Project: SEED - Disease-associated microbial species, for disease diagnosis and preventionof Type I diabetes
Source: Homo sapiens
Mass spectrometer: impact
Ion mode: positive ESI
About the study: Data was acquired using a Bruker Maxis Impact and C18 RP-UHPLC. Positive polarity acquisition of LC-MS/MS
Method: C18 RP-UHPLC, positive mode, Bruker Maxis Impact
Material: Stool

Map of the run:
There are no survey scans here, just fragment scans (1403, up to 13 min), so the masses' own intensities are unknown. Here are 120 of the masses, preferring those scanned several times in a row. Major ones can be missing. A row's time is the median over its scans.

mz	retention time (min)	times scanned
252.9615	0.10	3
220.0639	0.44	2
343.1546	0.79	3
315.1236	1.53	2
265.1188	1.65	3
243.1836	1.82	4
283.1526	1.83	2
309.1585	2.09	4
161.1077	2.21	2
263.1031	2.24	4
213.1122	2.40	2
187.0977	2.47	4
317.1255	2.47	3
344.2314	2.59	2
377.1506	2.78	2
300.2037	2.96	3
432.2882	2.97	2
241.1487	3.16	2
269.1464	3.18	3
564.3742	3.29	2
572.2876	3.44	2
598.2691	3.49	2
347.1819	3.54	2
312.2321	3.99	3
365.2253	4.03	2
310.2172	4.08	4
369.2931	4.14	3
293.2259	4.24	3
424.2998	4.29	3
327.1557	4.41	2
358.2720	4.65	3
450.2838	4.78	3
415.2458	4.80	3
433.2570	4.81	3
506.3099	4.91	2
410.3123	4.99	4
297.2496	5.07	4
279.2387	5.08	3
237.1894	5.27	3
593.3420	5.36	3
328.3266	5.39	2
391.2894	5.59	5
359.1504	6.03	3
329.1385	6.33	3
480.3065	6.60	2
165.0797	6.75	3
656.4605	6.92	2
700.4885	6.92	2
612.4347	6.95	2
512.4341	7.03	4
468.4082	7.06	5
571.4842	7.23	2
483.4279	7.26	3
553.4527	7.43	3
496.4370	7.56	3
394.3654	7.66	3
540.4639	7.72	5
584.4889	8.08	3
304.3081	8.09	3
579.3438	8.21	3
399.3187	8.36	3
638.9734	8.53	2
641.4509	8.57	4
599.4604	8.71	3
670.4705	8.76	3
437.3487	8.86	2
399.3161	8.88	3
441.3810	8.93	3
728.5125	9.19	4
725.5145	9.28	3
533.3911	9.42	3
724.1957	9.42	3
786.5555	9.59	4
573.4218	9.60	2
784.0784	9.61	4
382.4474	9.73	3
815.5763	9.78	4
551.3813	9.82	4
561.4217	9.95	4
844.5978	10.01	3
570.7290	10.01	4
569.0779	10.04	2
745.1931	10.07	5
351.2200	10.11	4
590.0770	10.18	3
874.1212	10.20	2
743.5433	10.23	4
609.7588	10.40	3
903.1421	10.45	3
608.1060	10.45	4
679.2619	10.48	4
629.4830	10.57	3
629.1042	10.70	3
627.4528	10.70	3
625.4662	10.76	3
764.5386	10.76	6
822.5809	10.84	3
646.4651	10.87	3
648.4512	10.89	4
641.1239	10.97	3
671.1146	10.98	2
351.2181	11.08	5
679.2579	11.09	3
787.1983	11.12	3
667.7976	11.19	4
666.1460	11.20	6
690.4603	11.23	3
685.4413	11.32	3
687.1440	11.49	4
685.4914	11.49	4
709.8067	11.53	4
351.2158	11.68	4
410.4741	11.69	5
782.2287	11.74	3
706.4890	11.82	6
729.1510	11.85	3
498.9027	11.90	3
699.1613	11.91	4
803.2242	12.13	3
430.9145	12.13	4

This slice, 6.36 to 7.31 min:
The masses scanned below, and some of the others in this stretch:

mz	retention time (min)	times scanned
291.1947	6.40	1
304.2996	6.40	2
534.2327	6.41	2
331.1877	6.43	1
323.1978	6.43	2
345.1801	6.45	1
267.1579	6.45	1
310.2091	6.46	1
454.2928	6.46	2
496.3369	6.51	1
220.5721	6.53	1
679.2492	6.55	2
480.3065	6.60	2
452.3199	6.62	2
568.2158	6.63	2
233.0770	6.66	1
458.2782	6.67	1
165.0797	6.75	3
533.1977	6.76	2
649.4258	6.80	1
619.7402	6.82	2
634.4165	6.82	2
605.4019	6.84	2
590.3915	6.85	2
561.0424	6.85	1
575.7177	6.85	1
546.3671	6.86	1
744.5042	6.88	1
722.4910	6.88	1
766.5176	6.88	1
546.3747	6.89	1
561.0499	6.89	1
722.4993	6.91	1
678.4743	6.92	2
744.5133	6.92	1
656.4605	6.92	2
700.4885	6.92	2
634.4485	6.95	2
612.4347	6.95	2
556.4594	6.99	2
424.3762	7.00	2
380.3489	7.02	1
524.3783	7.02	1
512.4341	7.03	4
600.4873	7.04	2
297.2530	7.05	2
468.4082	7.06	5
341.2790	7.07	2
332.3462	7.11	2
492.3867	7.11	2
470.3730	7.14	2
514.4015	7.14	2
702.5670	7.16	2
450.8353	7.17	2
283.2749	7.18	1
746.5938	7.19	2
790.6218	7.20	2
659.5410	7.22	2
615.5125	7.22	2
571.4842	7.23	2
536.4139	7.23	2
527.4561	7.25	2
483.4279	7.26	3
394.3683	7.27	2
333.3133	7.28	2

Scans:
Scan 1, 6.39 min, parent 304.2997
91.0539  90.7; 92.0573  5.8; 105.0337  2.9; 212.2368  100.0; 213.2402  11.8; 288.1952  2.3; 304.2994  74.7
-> [M]+ of C21H38N: Benzododecinium, CCCCCCCCCCCC[N+](C)(C)Cc1ccccc1, or an isomer much like it. Class: Benzene and substituted derivatives.
Peak formulas, by exact mass:
- m/z 304.2994 C21H38N+ (precursor)
- m/z 212.2368 C14H30N+ (C7H8 lost)
- m/z 91.0539 C7H7+

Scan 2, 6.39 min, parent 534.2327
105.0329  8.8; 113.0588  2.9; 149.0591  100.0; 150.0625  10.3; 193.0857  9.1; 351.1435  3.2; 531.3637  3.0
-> Likely formula C27H32O10 ([M+NH4]+, ion C27H36NO10+). Class: Benzene and substituted derivatives.
Structure candidates for C27H32O10 [M+NH4]+, most likely first:
- O=C(CCCC(=O)OCCOCCOC(=O)c1ccccc1)OCCOCCOC(=O)c1ccccc1 (in silico) (0.17)
- CC(CC(=O)OCCOCCOC(=O)c1ccccc1)C(=O)OCCOCCOC(=O)c1ccccc1 (in silico) (0.03)
- something else (0.80)
Peak formulas, by exact mass:
- m/z 193.0857 C11H13O3+
- m/z 149.0591 C9H9O2+
- m/z 105.0329 C7H5O+

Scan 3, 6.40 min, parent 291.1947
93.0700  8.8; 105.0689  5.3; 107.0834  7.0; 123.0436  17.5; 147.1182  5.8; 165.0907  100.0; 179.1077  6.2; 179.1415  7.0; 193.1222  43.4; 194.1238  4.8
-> Composition C18H27O3+; not identified further.
Peak formulas, by exact mass:
- m/z 193.1222 C12H17O2+ (C6H10O lost)
- m/z 179.1415 C12H19O+ (C6H8O2 lost)
- m/z 179.1077 C11H15O2+ (C7H12O lost)
- m/z 165.0907 C10H13O2+ (C8H14O lost)
- m/z 147.1182 C11H15+ (C7H12O3 lost)
- m/z 123.0436 C7H7O2+ (C11H20O lost)
- m/z 105.0689 C8H9+ (C10H18O3 lost)
- m/z 93.0700 C7H9+ (C11H18O3 lost)

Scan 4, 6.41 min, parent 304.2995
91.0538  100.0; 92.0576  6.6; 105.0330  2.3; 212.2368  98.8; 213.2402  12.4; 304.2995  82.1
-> [M]+ of C21H38N: Benzododecinium, CCCCCCCCCCCC[N+](C)(C)Cc1ccccc1, or an isomer much like it. Class: Benzene and substituted derivatives.
Peak formulas, by exact mass:
- m/z 304.2995 C21H38N+ (precursor)
- m/z 212.2368 C14H30N+ (C7H8 lost)
- m/z 91.0538 C7H7+

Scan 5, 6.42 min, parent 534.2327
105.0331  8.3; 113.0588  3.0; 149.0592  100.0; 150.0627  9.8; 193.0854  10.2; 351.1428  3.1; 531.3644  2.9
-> Likely formula C27H32O10 ([M+NH4]+, ion C27H36NO10+). Class: Benzene and substituted derivatives.
Structure candidates for C27H32O10 [M+NH4]+, most likely first:
- O=C(CCCC(=O)OCCOCCOC(=O)c1ccccc1)OCCOCCOC(=O)c1ccccc1 (in silico) (0.17)
- CC(CC(=O)OCCOCCOC(=O)c1ccccc1)C(=O)OCCOCCOC(=O)c1ccccc1 (in silico) (0.03)
- something else (0.80)
Peak formulas, by exact mass:
- m/z 193.0854 C11H13O3+
- m/z 149.0592 C9H9O2+
- m/z 105.0331 C7H5O+

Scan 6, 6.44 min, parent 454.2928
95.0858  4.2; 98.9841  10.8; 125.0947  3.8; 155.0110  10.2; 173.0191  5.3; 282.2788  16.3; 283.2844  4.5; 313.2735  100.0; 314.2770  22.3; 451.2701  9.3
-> lysophosphatidylethanolamine; LPE 16:0; C21H44NO7P; [M+H]+.
Peak formulas, by exact mass:
- m/z 313.2735 C19H37O3+ (C2H8NO4P lost)
- m/z 282.2788 C18H36NO+ (C3H9O6P lost)
- m/z 155.0110 C3H8O5P+
- m/z 98.9841 H4O4P+
- m/z 95.0858 C7H11+

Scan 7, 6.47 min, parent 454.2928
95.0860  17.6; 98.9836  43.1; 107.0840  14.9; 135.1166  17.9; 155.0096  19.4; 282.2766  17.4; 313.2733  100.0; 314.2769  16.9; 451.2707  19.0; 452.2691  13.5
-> lysophosphatidylethanolamine; LPE 16:0; C21H44NO7P; [M+H]+.
Peak formulas, by exact mass:
- m/z 313.2733 C19H37O3+ (C2H8NO4P lost)
- m/z 282.2766 C18H36NO+ (C3H9O6P lost)
- m/z 155.0096 C3H8O5P+
- m/z 135.1166 C10H15+
- m/z 107.0840 C8H11+
- m/z 98.9836 H4O4P+
- m/z 95.0860 C7H11+

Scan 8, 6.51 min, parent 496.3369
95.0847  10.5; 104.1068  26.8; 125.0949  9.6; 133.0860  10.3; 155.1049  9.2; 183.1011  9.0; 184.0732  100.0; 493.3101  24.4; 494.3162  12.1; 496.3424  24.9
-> Ion formula probably C24H51NO7P+. Class: Glycerophospholipids.
Peak formulas, by exact mass:
- m/z 496.3424 C24H51NO7P+ (precursor)
- m/z 184.0732 C5H15NO4P+
- m/z 183.1011 C10H15O3+
- m/z 125.0949 C8H13O+
- m/z 104.1068 C5H14NO+
- m/z 95.0847 C7H11+

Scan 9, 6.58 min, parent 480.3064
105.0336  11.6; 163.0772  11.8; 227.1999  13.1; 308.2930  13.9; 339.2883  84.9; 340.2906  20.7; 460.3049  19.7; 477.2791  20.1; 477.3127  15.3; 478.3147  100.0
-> Level 3: LPE 18:1 | C23H46NO7P | [M+H]+.
Peak formulas, by exact mass:
- m/z 339.2883 C21H39O3+ (C2H8NO4P lost)
- m/z 308.2930 C20H38NO+ (C3H9O6P lost)
- m/z 227.1999 C14H27O2+
- m/z 163.0772 C10H11O2+
- m/z 105.0336 C7H5O+

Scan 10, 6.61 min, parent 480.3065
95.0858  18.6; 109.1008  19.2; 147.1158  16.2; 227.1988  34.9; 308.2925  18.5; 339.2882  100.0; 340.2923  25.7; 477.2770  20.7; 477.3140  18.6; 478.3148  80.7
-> LPE 18:1, C23H46NO7P, [M+H]+; lysophosphatidylethanolamine by its class-specific fragments.
Peak formulas, by exact mass:
- m/z 339.2882 C21H39O3+ (C2H8NO4P lost)
- m/z 308.2925 C20H38NO+ (C3H9O6P lost)
- m/z 227.1988 C14H27O2+
- m/z 147.1158 C11H15+
- m/z 109.1008 C8H13+
- m/z 95.0858 C7H11+

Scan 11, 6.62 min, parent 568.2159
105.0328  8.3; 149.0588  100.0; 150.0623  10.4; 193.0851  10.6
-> Likely formula C30H30O10 ([M+NH4]+, ion C30H34NO10+).
Structure candidates for C30H30O10 [M+NH4]+, most likely first:
- O=C(OCCOCCOC(=O)c1ccccc1C(=O)OCCOCCOC(=O)c1ccccc1)c1ccccc1 (in silico) (0.19)
- something else (0.81)
Peak formulas, by exact mass:
- m/z 193.0851 C11H13O3+
- m/z 149.0588 C9H9O2+
- m/z 105.0328 C7H5O+

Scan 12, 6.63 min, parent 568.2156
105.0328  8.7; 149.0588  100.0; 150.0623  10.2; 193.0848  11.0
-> Likely formula C30H30O10 ([M+NH4]+, ion C30H34NO10+).
Structure candidates for C30H30O10 [M+NH4]+, most likely first:
- O=C(OCCOCCOC(=O)c1ccccc1C(=O)OCCOCCOC(=O)c1ccccc1)c1ccccc1 (in silico) (0.19)
- something else (0.81)
Peak formulas, by exact mass:
- m/z 193.0848 C11H13O3+
- m/z 149.0588 C9H9O2+
- m/z 105.0328 C7H5O+

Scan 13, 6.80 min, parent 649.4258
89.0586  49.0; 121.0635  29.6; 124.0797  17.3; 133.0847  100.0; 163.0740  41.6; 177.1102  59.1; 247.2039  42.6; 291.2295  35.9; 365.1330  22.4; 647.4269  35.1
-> Low-mass fragments fit 89.0586 C4H9O2+.

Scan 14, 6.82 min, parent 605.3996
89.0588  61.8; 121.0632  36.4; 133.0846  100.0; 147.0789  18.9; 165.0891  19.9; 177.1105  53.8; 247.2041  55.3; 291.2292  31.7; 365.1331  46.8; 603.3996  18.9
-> Low-mass fragments fit 89.0588 C4H9O2+.

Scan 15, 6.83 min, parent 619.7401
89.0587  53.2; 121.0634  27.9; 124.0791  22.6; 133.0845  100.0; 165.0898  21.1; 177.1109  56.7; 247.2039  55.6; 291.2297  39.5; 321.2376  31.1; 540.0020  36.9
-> Low-mass fragments fit 89.0587 C4H9O2+.

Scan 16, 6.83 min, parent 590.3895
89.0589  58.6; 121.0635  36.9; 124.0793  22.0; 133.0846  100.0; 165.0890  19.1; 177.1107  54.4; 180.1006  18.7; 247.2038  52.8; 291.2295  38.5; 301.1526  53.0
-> Low-mass fragments fit 89.0589 C4H9O2+.

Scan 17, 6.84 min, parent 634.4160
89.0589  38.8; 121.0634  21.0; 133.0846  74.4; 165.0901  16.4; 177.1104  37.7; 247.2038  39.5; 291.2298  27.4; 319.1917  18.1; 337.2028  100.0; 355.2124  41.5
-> Low-mass fragments fit 89.0589 C4H9O2+.

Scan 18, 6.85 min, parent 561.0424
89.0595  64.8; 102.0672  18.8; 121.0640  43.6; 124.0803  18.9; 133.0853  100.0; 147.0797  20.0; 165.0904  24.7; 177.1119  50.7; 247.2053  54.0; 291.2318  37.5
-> Low-mass fragments fit 89.0595 C4H9O2+.

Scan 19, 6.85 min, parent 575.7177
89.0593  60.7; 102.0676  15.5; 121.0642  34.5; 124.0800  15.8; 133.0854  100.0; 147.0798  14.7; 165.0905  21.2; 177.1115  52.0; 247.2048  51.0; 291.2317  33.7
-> Low-mass fragments fit 89.0593 C4H9O2+.

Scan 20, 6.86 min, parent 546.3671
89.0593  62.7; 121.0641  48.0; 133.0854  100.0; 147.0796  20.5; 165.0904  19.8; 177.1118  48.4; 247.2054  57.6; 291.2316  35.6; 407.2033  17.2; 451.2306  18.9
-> Low-mass fragments fit 89.0593 C4H9O2+.

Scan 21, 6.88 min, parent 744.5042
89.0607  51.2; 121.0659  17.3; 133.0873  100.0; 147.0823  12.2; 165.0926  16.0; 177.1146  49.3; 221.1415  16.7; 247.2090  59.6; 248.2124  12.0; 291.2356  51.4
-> Low-mass fragments fit 89.0607 C4H9O2+.

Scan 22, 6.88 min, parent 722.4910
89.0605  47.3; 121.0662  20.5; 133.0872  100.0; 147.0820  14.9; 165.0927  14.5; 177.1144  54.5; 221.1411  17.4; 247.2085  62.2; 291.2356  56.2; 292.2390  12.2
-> Low-mass fragments fit 89.0605 C4H9O2+.

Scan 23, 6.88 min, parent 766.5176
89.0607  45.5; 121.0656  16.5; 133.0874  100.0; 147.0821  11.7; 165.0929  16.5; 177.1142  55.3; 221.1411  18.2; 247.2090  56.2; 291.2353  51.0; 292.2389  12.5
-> Low-mass fragments fit 89.0607 C4H9O2+.

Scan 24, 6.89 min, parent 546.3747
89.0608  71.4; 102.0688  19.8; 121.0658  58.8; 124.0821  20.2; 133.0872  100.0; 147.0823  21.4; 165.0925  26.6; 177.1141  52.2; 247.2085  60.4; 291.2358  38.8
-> Low-mass fragments fit 89.0608 C4H9O2+.

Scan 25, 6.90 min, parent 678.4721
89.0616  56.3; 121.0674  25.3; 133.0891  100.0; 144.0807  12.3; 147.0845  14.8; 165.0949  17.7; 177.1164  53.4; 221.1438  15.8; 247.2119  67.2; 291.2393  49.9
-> Low-mass fragments fit 89.0616 C4H9O2+.

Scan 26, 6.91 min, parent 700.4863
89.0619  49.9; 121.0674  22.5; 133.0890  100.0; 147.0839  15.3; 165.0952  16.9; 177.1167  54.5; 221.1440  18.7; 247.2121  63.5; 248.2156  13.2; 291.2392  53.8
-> Unknown.

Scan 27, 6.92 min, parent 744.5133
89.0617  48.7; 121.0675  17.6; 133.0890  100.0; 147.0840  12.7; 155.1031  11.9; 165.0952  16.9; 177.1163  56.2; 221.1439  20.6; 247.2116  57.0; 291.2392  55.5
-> Low-mass fragments fit 89.0617 C4H9O2+.

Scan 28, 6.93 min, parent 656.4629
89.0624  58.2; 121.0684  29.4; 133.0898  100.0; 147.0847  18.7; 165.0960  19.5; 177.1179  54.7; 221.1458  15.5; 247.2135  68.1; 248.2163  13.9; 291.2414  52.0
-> Ion formula probably C32H66NO12+. The call may need more than this one scan. Some main peaks are unassigned, so the spectrum may be mixed.

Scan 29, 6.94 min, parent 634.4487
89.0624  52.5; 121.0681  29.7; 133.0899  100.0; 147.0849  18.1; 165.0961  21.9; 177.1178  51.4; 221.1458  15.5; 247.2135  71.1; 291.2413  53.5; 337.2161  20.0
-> Composition C33H64NO10+; not identified further.
Peak formulas, by exact mass:
- m/z 337.2161 C23H29O2+

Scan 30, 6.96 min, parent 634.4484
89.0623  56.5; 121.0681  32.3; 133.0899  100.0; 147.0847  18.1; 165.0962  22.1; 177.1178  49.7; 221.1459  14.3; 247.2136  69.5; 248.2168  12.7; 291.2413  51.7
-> Composition C33H64NO10+; not identified further.

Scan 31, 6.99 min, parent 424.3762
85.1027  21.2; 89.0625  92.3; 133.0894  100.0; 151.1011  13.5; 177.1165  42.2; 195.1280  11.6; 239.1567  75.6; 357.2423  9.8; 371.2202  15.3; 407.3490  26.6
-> Losses from the precursor: NH3 to 407.3490. Low-mass fragments fit 85.1027 C6H13+.

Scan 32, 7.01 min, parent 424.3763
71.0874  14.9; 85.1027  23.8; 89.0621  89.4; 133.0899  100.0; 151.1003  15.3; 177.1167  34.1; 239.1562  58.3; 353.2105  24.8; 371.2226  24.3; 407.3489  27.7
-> Losses from the precursor: NH3 to 407.3489. Low-mass fragments fit 85.1027 C6H13+, 71.0874 C5H11+.

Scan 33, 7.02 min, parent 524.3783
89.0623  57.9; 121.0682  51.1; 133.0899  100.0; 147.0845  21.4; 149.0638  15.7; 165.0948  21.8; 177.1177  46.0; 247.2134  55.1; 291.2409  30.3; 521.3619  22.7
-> Ion formula probably C26H55NO7P+. A better scan would help confirm this. Some main peaks are unassigned, so the spectrum may be mixed.

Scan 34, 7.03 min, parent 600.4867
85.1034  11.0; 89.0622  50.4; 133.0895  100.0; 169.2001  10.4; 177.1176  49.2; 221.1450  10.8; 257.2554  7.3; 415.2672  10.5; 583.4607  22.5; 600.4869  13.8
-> Losses from the precursor: NH3 to 583.4607.

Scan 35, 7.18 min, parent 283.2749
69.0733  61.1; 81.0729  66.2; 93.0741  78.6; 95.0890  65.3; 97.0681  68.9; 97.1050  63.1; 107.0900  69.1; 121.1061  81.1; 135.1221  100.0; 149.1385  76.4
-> Not annotated.

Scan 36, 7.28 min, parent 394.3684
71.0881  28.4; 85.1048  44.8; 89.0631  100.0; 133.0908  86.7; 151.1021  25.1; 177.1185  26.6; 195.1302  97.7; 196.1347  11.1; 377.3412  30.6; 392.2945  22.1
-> Losses from the precursor: NH3 to 377.3412.

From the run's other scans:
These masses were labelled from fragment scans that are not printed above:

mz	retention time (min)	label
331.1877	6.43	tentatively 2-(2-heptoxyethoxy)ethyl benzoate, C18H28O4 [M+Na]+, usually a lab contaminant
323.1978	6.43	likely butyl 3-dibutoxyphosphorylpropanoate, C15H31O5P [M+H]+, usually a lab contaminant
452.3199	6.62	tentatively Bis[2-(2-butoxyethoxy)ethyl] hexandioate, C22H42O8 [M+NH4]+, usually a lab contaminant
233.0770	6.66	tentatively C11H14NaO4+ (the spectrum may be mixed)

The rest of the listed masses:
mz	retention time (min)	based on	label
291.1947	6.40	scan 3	C18H27O3+
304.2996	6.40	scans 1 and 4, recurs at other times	Benzododecinium or an isomer, C21H38N [M]+, usually a lab contaminant (perhaps background, or a peak's tail)
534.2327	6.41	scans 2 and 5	probably C27H32O10 [M+NH4]+
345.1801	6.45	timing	probably [M+Na]+ of the molecule that gives 323.1978 (likely butyl 3-dibutoxyphosphorylpropanoate), usually a lab contaminant
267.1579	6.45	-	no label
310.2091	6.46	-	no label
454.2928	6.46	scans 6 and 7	LPE 16:0, C21H44NO7P [M+H]+
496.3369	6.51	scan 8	tentatively C24H51NO7P+
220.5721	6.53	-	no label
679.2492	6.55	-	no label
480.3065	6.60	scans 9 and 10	LPE 18:1, C23H46NO7P [M+H]+
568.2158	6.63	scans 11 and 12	probably C30H30O10 [M+NH4]+
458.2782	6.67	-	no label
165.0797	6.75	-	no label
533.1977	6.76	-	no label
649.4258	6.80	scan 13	no label
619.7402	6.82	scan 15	no label
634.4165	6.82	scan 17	no label
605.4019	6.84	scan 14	no label
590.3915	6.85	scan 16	no label
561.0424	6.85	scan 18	no label
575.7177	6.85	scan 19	no label
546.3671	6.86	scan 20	no label
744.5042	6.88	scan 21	no label
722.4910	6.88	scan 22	no label
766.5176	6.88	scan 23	no label
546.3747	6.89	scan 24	no label
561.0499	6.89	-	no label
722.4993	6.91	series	probably a PEG-type polymer or detergent, one of a series with steps of C2H4O
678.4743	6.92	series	probably a PEG-type polymer or detergent, one of a series with steps of C2H4O
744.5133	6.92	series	probably a PEG-type polymer or detergent, one of a series with steps of C2H4O
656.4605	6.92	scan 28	tentatively C32H66NO12+ (the spectrum may be mixed), in a PEG-type series, so probably a contaminant
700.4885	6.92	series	probably a PEG-type polymer or detergent, one of a series with steps of C2H4O
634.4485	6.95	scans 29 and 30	C33H64NO10+, in a PEG-type series, so probably a contaminant
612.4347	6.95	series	probably a PEG-type polymer or detergent, one of a series with steps of C2H4O
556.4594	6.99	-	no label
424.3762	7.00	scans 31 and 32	no label
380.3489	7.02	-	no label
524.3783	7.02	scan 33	tentatively C26H55NO7P+ (the spectrum may be mixed)
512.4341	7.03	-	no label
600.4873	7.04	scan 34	no label
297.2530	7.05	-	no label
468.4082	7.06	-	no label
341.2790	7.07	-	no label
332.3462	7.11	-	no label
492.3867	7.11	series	probably a PEG-type polymer or detergent, one of a series with steps of C2H4O
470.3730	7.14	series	probably a PEG-type polymer or detergent, one of a series with steps of C2H4O
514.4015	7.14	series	probably a PEG-type polymer or detergent, one of a series with steps of C2H4O
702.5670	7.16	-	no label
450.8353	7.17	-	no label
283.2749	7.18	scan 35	no label
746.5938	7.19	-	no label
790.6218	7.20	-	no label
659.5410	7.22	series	probably a PEG-type polymer or detergent, one of a series with steps of C2H4O
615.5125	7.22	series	probably a PEG-type polymer or detergent, one of a series with steps of C2H4O
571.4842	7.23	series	probably a PEG-type polymer or detergent, one of a series with steps of C2H4O
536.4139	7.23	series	probably a PEG-type polymer or detergent, one of a series with steps of C2H4O
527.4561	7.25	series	probably a PEG-type polymer or detergent, one of a series with steps of C2H4O
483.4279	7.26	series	probably a PEG-type polymer or detergent, one of a series with steps of C2H4O
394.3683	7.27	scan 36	no label
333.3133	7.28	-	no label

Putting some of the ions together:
- At 6.43 min, 2 masses probably come from one molecule, likely butyl 3-dibutoxyphosphorylpropanoate (C15H31O5P), usually a lab contaminant: 323.1978 [M+H]+ and 345.1801 [M+Na]+.